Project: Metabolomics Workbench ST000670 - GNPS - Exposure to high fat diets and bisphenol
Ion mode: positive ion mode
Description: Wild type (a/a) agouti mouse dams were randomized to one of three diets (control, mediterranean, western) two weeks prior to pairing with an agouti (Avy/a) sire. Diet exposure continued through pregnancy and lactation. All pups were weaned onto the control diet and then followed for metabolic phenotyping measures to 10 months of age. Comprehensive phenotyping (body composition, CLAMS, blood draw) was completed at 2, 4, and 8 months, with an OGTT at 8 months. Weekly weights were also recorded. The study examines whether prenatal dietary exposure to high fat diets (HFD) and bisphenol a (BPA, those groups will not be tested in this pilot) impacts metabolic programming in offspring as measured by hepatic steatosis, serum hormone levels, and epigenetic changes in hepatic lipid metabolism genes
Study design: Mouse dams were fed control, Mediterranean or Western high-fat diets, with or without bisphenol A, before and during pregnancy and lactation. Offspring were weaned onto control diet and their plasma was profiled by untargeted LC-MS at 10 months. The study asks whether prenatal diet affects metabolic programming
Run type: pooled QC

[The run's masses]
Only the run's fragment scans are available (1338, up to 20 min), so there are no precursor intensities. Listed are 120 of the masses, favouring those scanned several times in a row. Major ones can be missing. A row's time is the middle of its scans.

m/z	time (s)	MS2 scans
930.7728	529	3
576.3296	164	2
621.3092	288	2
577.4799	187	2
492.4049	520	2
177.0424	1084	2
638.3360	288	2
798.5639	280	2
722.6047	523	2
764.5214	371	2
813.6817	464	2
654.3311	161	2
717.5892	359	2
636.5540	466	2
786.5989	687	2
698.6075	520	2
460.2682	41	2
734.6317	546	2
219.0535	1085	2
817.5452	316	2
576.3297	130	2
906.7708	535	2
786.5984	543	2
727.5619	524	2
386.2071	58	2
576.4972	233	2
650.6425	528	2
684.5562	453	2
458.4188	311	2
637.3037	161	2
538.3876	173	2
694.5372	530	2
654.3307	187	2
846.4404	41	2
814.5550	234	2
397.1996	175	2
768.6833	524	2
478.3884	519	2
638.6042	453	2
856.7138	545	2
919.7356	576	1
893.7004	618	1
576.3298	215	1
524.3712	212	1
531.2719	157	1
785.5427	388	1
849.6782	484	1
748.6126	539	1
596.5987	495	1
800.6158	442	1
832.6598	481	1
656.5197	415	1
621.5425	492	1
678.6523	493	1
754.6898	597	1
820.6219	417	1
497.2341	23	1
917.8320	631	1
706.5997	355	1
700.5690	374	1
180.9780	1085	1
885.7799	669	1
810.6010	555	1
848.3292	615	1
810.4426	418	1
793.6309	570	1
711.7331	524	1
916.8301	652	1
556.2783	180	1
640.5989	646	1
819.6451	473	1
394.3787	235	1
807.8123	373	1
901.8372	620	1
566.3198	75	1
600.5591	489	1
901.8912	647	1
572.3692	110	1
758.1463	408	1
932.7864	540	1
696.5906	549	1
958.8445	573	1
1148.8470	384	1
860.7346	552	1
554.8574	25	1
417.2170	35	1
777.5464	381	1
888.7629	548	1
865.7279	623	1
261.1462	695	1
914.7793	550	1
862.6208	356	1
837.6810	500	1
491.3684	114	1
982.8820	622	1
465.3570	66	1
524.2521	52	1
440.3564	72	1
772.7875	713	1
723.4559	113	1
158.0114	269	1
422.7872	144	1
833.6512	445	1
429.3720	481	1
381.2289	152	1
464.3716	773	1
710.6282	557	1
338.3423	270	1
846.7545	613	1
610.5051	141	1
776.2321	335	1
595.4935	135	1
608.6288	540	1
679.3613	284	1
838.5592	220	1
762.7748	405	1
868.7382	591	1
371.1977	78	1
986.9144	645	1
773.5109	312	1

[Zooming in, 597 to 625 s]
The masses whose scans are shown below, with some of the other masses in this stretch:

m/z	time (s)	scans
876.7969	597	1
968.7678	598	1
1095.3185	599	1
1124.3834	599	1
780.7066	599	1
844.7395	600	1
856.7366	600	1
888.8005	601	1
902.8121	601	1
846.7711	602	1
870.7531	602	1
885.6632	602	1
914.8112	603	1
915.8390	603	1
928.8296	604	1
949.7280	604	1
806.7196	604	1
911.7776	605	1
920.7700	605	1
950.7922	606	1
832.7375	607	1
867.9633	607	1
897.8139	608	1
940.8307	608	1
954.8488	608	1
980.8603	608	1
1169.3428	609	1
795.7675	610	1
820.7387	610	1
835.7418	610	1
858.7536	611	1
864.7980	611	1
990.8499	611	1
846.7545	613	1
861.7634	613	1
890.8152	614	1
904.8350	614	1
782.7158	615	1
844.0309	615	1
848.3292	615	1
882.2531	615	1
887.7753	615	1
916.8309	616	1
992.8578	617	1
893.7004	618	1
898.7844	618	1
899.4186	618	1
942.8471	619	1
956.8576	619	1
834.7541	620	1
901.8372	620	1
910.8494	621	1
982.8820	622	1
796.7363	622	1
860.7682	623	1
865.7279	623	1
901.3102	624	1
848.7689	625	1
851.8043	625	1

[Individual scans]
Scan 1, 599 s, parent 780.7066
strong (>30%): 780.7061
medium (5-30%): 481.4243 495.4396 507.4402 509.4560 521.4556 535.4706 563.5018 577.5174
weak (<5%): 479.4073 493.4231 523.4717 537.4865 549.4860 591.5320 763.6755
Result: Level 3: TG 45:1 | C48H90O6 | [M+NH4]+.
Peaks:
780.7061 precursor
591.5320 C38H71O4+ (C10H23NO2 lost)
577.5174 C37H69O4+
563.5018 C36H67O4+
549.4860 C35H65O4+
537.4865 C34H65O4+
535.4706 C34H63O4+
523.4717 C33H63O4+
521.4556 C33H61O4+
509.4560 C32H61O4+
507.4402 C32H59O4+
495.4396 C31H59O4+
493.4231 C31H57O4+
481.4243 C30H57O4+

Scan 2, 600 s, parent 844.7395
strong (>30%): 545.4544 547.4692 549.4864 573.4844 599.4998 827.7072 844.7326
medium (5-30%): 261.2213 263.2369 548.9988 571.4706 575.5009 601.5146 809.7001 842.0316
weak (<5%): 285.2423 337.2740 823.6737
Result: Level 3: TG 50:4 | C53H94O6 | [M+NH4]+.
Peaks:
844.7326 precursor
809.7001 C53H93O5+ (H2O + NH3 lost)
575.5009 C37H67O4+
571.4706 C37H63O4+
549.4864 C35H65O4+
547.4692 C35H63O4+
545.4544 C35H61O4+
263.2369 C18H31O+
261.2213 C18H29O+

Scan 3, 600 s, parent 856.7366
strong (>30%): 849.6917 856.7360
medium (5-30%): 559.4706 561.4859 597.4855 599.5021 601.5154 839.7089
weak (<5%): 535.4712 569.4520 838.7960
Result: Composition C54H98NO6+; not identified further.

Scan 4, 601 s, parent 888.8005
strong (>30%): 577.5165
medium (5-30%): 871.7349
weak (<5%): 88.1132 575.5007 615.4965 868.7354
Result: Ion C56H106NO6+, likely [M+NH4]+ of C56H102O6; structure open.
Peaks:
577.5165 C37H69O4+
575.5007 C37H67O4+

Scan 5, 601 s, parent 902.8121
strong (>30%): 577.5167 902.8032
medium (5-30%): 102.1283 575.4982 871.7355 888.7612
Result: Ion formula probably C57H108NO6+.
Peaks:
577.5167 C37H69O4+

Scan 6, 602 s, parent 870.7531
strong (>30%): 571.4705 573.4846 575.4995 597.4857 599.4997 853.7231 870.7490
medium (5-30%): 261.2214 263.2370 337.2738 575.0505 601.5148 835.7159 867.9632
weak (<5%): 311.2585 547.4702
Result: [M+NH4]+ of TG 52:5, C55H96O6 (rule-based lipid annotation). Only the total of carbons and double bonds is known.
Peaks:
870.7490 precursor
853.7231 C55H97O6+ (NH3 lost)
835.7159 C55H95O5+ (H2O + NH3 lost)
597.4857 C39H65O4+
573.4846 C37H65O4+
571.4705 C37H63O4+
337.2738 C21H37O3+
263.2370 C18H31O+
261.2214 C18H29O+

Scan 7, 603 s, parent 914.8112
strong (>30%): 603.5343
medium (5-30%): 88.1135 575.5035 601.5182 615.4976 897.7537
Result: Ion C58H108NO6+, likely [M+NH4]+ of C58H104O6; structure open. Likely class: Glycerolipids.
Peaks:
615.4976 C39H67O5+
603.5343 C39H71O4+
601.5182 C39H69O4+
575.5035 C37H67O4+

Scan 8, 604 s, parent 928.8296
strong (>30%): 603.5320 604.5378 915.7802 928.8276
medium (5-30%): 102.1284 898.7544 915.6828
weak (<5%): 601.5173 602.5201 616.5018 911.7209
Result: Composition C59H110NO6+; not identified further.

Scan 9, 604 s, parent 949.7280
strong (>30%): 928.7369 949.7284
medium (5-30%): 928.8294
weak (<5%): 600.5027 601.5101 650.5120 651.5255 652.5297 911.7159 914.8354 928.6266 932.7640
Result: Ion formula probably C61H98NaO6+. This ion alone may not settle the call.

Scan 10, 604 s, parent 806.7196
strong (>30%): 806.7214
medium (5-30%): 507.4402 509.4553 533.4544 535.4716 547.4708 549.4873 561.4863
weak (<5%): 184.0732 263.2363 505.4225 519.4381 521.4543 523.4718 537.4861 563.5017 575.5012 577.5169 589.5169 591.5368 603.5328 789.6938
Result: [M+NH4]+ of TG 47:2, C50H92O6 (rule-based lipid annotation).
Peaks:
806.7214 precursor
789.6938 C50H93O6+ (NH3 lost)
603.5328 C39H71O4+
589.5169 C38H69O4+
577.5169 C37H69O4+
575.5012 C37H67O4+
563.5017 C36H67O4+
561.4863 C36H65O4+
549.4873 C35H65O4+
547.4708 C35H63O4+
537.4861 C34H65O4+
535.4716 C34H63O4+
533.4544 C34H61O4+
523.4718 C33H63O4+
521.4543 C33H61O4+
519.4381 C33H59O4+
509.4553 C32H61O4+
507.4402 C32H59O4+
505.4225 C32H57O4+

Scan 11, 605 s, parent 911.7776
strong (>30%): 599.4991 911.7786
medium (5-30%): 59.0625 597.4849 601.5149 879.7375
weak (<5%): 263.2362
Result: Composition C57H103N2O6+; not identified further. This ion alone may not settle the call.
Peaks:
911.7786 precursor
601.5149 C34H69N2O6+
599.4991 C34H67N2O6+

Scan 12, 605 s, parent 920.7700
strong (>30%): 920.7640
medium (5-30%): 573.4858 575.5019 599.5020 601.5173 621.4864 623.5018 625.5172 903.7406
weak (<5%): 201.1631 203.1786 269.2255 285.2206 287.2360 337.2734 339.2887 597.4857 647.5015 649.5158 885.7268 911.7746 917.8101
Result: Lipid: TG 56:8 (C59H98O6, [M+NH4]+). Only the total of carbons and double bonds is known.
Peaks:
920.7640 precursor
903.7406 C59H99O6+ (NH3 lost)
649.5158 C43H69O4+
647.5015 C43H67O4+
625.5172 C41H69O4+
623.5018 C41H67O4+
621.4864 C41H65O4+
601.5173 C39H69O4+
599.5020 C39H67O4+
597.4857 C39H65O4+
575.5019 C37H67O4+
573.4858 C37H65O4+
339.2887 C21H39O3+
337.2734 C21H37O3+
287.2360 C20H31O+
285.2206 C20H29O+
269.2255 C20H29+
203.1786 C15H23+

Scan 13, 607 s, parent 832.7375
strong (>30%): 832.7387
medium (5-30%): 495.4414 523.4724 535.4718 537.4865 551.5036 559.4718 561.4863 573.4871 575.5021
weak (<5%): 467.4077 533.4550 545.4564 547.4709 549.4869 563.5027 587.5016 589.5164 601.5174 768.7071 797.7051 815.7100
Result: [M+NH4]+ of TG 49:3, C52H94O6 (rule-based lipid annotation).
Peaks:
832.7387 precursor
815.7100 C52H95O6+ (NH3 lost)
797.7051 C52H93O5+ (H2O + NH3 lost)
768.7071 C47H94NO6+ (C5H4 lost)
601.5174 C39H69O4+
589.5164 C38H69O4+
587.5016 C38H67O4+
575.5021 C37H67O4+
573.4871 C37H65O4+
563.5027 C36H67O4+
561.4863 C36H65O4+
559.4718 C36H63O4+
551.5036 C35H67O4+
549.4869 C35H65O4+
547.4709 C35H63O4+
545.4564 C35H61O4+
537.4865 C34H65O4+
535.4718 C34H63O4+
533.4550 C34H61O4+
523.4724 C33H63O4+
495.4414 C31H59O4+
467.4077 C29H55O4+

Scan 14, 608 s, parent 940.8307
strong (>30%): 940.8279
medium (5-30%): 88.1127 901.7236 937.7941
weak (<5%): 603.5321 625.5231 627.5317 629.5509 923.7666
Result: Ion formula probably C60H110NO6+. This scan alone may not settle the call.

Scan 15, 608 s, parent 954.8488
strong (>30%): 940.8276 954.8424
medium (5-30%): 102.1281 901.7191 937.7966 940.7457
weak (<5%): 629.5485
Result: Ion formula probably C61H112NO6+.
Peaks:
954.8424 precursor
940.8276 C60H110NO6+ (CH2 lost)

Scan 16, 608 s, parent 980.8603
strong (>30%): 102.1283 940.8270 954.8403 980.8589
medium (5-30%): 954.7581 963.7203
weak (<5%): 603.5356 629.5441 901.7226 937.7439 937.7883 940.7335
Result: Ion formula probably C63H114NO6+. This scan alone may not settle the call.

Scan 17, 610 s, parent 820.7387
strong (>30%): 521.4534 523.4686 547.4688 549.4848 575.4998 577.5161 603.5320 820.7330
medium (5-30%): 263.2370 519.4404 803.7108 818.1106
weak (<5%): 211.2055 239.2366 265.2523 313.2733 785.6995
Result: [M+NH4]+ of TG 48:2, C51H94O6 (rule-based lipid annotation).
Peaks:
820.7330 precursor
803.7108 C51H95O6+ (NH3 lost)
603.5320 C39H71O4+
577.5161 C37H69O4+
549.4848 C35H65O4+
519.4404 C33H59O4+
263.2370 C18H31O+

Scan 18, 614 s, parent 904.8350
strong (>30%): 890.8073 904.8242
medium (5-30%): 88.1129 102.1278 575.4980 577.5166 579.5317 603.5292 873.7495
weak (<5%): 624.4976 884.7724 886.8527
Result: Ion formula probably C57H110NO6+. This scan alone may not settle the call.

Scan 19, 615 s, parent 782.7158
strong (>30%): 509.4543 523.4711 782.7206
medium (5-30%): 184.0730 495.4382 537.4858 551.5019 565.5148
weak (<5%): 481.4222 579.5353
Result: Ion formula probably C48H96NO6+.
Peaks:
782.7206 precursor
551.5019 C35H67O4+
537.4858 C34H65O4+
523.4711 C33H63O4+
509.4543 C32H61O4+
495.4382 C31H59O4+

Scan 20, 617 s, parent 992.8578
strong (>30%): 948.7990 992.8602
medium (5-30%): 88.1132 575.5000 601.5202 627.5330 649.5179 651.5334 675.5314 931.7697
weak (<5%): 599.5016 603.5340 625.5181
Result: Ion formula probably C64H114NO6+. Likely class: Glycerolipids.
Peaks:
992.8602 precursor
948.7990 C61H106NO6+ (C3H8 lost)
651.5334 C43H71O4+
649.5179 C43H69O4+
627.5330 C41H71O4+
601.5202 C39H69O4+
599.5016 C39H67O4+

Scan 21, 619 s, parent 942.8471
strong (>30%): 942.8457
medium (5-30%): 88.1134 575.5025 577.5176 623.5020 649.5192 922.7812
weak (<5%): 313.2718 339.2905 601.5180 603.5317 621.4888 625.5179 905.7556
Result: Composition C60H112NO6+; not identified further.

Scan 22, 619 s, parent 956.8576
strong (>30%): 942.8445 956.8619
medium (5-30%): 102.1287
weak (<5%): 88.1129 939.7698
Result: Ion formula probably C61H114NO6+. This scan alone may not settle the call.
Peaks:
956.8619 precursor
942.8445 C60H112NO6+ (CH2 lost)

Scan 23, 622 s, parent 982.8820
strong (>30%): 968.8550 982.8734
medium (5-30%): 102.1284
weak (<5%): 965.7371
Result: Composition C63H116NO6+; not identified further. This scan alone may not settle the call.

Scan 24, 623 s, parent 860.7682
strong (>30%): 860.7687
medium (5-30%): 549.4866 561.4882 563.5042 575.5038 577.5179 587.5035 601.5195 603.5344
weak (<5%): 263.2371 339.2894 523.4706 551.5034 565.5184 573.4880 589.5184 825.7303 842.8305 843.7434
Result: Lipid: TG 51:3 (C54H98O6, [M+NH4]+).
Peaks:
860.7687 precursor
843.7434 C54H99O6+ (NH3 lost)
603.5344 C39H71O4+
601.5195 C39H69O4+
589.5184 C38H69O4+
587.5035 C38H67O4+
577.5179 C37H69O4+
575.5038 C37H67O4+
573.4880 C37H65O4+
565.5184 C36H69O4+
563.5042 C36H67O4+
561.4882 C36H65O4+
551.5034 C35H67O4+
549.4866 C35H65O4+
523.4706 C33H63O4+
339.2894 C21H39O3+

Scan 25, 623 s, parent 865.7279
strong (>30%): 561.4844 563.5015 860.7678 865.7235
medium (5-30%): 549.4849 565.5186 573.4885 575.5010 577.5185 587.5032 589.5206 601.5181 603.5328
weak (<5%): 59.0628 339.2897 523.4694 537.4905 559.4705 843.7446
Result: Comes out with scan 24, and the two masses fit one molecule, C54H98O6, as [M+NH4]+ there and [M+Na]+ here. The ion is then C54H98NaO6+.
Peaks:
865.7235 precursor
561.4844 C34H66NaO4+
339.2897 C21H39O3+

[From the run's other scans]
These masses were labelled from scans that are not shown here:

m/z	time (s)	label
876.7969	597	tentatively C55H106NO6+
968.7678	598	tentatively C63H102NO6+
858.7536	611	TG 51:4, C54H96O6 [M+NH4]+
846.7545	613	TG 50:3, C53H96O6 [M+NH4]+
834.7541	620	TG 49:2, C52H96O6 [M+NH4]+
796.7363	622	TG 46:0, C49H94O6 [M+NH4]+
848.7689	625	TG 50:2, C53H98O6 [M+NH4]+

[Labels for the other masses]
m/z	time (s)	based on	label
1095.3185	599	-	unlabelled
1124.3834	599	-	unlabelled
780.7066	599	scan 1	TG 45:1, C48H90O6 [M+NH4]+
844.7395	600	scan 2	TG 50:4, C53H94O6 [M+NH4]+
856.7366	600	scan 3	probably C54H98NO6+
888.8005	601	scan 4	probably C56H102O6 [M+NH4]+
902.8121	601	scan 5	tentatively C57H108NO6+
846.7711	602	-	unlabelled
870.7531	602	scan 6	TG 52:5, C55H96O6 [M+NH4]+
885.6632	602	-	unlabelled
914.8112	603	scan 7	probably C58H104O6 [M+NH4]+
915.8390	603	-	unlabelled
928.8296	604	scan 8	probably C59H110NO6+
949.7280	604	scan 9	tentatively C61H98NaO6+
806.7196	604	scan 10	TG 47:2, C50H92O6 [M+NH4]+
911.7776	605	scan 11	probably C57H103N2O6+
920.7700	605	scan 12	TG 56:8, C59H98O6 [M+NH4]+
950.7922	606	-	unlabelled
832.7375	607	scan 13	TG 49:3, C52H94O6 [M+NH4]+
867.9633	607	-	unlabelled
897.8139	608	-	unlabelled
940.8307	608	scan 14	tentatively C60H110NO6+
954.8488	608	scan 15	tentatively C61H112NO6+
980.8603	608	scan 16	tentatively C63H114NO6+
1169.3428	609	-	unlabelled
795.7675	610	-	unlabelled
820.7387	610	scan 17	TG 48:2, C51H94O6 [M+NH4]+
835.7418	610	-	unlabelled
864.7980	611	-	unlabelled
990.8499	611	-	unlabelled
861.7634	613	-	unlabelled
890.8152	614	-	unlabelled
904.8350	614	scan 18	tentatively C57H110NO6+
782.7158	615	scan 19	tentatively C48H96NO6+
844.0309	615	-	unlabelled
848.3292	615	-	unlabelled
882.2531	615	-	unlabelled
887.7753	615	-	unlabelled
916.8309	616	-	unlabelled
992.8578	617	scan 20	tentatively C64H114NO6+
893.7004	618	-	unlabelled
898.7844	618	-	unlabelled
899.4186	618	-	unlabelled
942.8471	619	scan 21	probably C60H112NO6+
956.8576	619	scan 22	tentatively C61H114NO6+
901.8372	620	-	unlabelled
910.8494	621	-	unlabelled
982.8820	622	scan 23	probably C63H116NO6+
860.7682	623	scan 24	TG 51:3, C54H98O6 [M+NH4]+
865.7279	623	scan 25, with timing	probably [M+Na]+ of the molecule that gives 860.7682 (TG 51:3)
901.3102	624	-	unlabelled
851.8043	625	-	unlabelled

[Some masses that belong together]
- At 623 s, 2 masses probably come from one molecule, TG 51:3 (C54H98O6): 860.7682 [M+NH4]+ and 865.7279 [M+Na]+.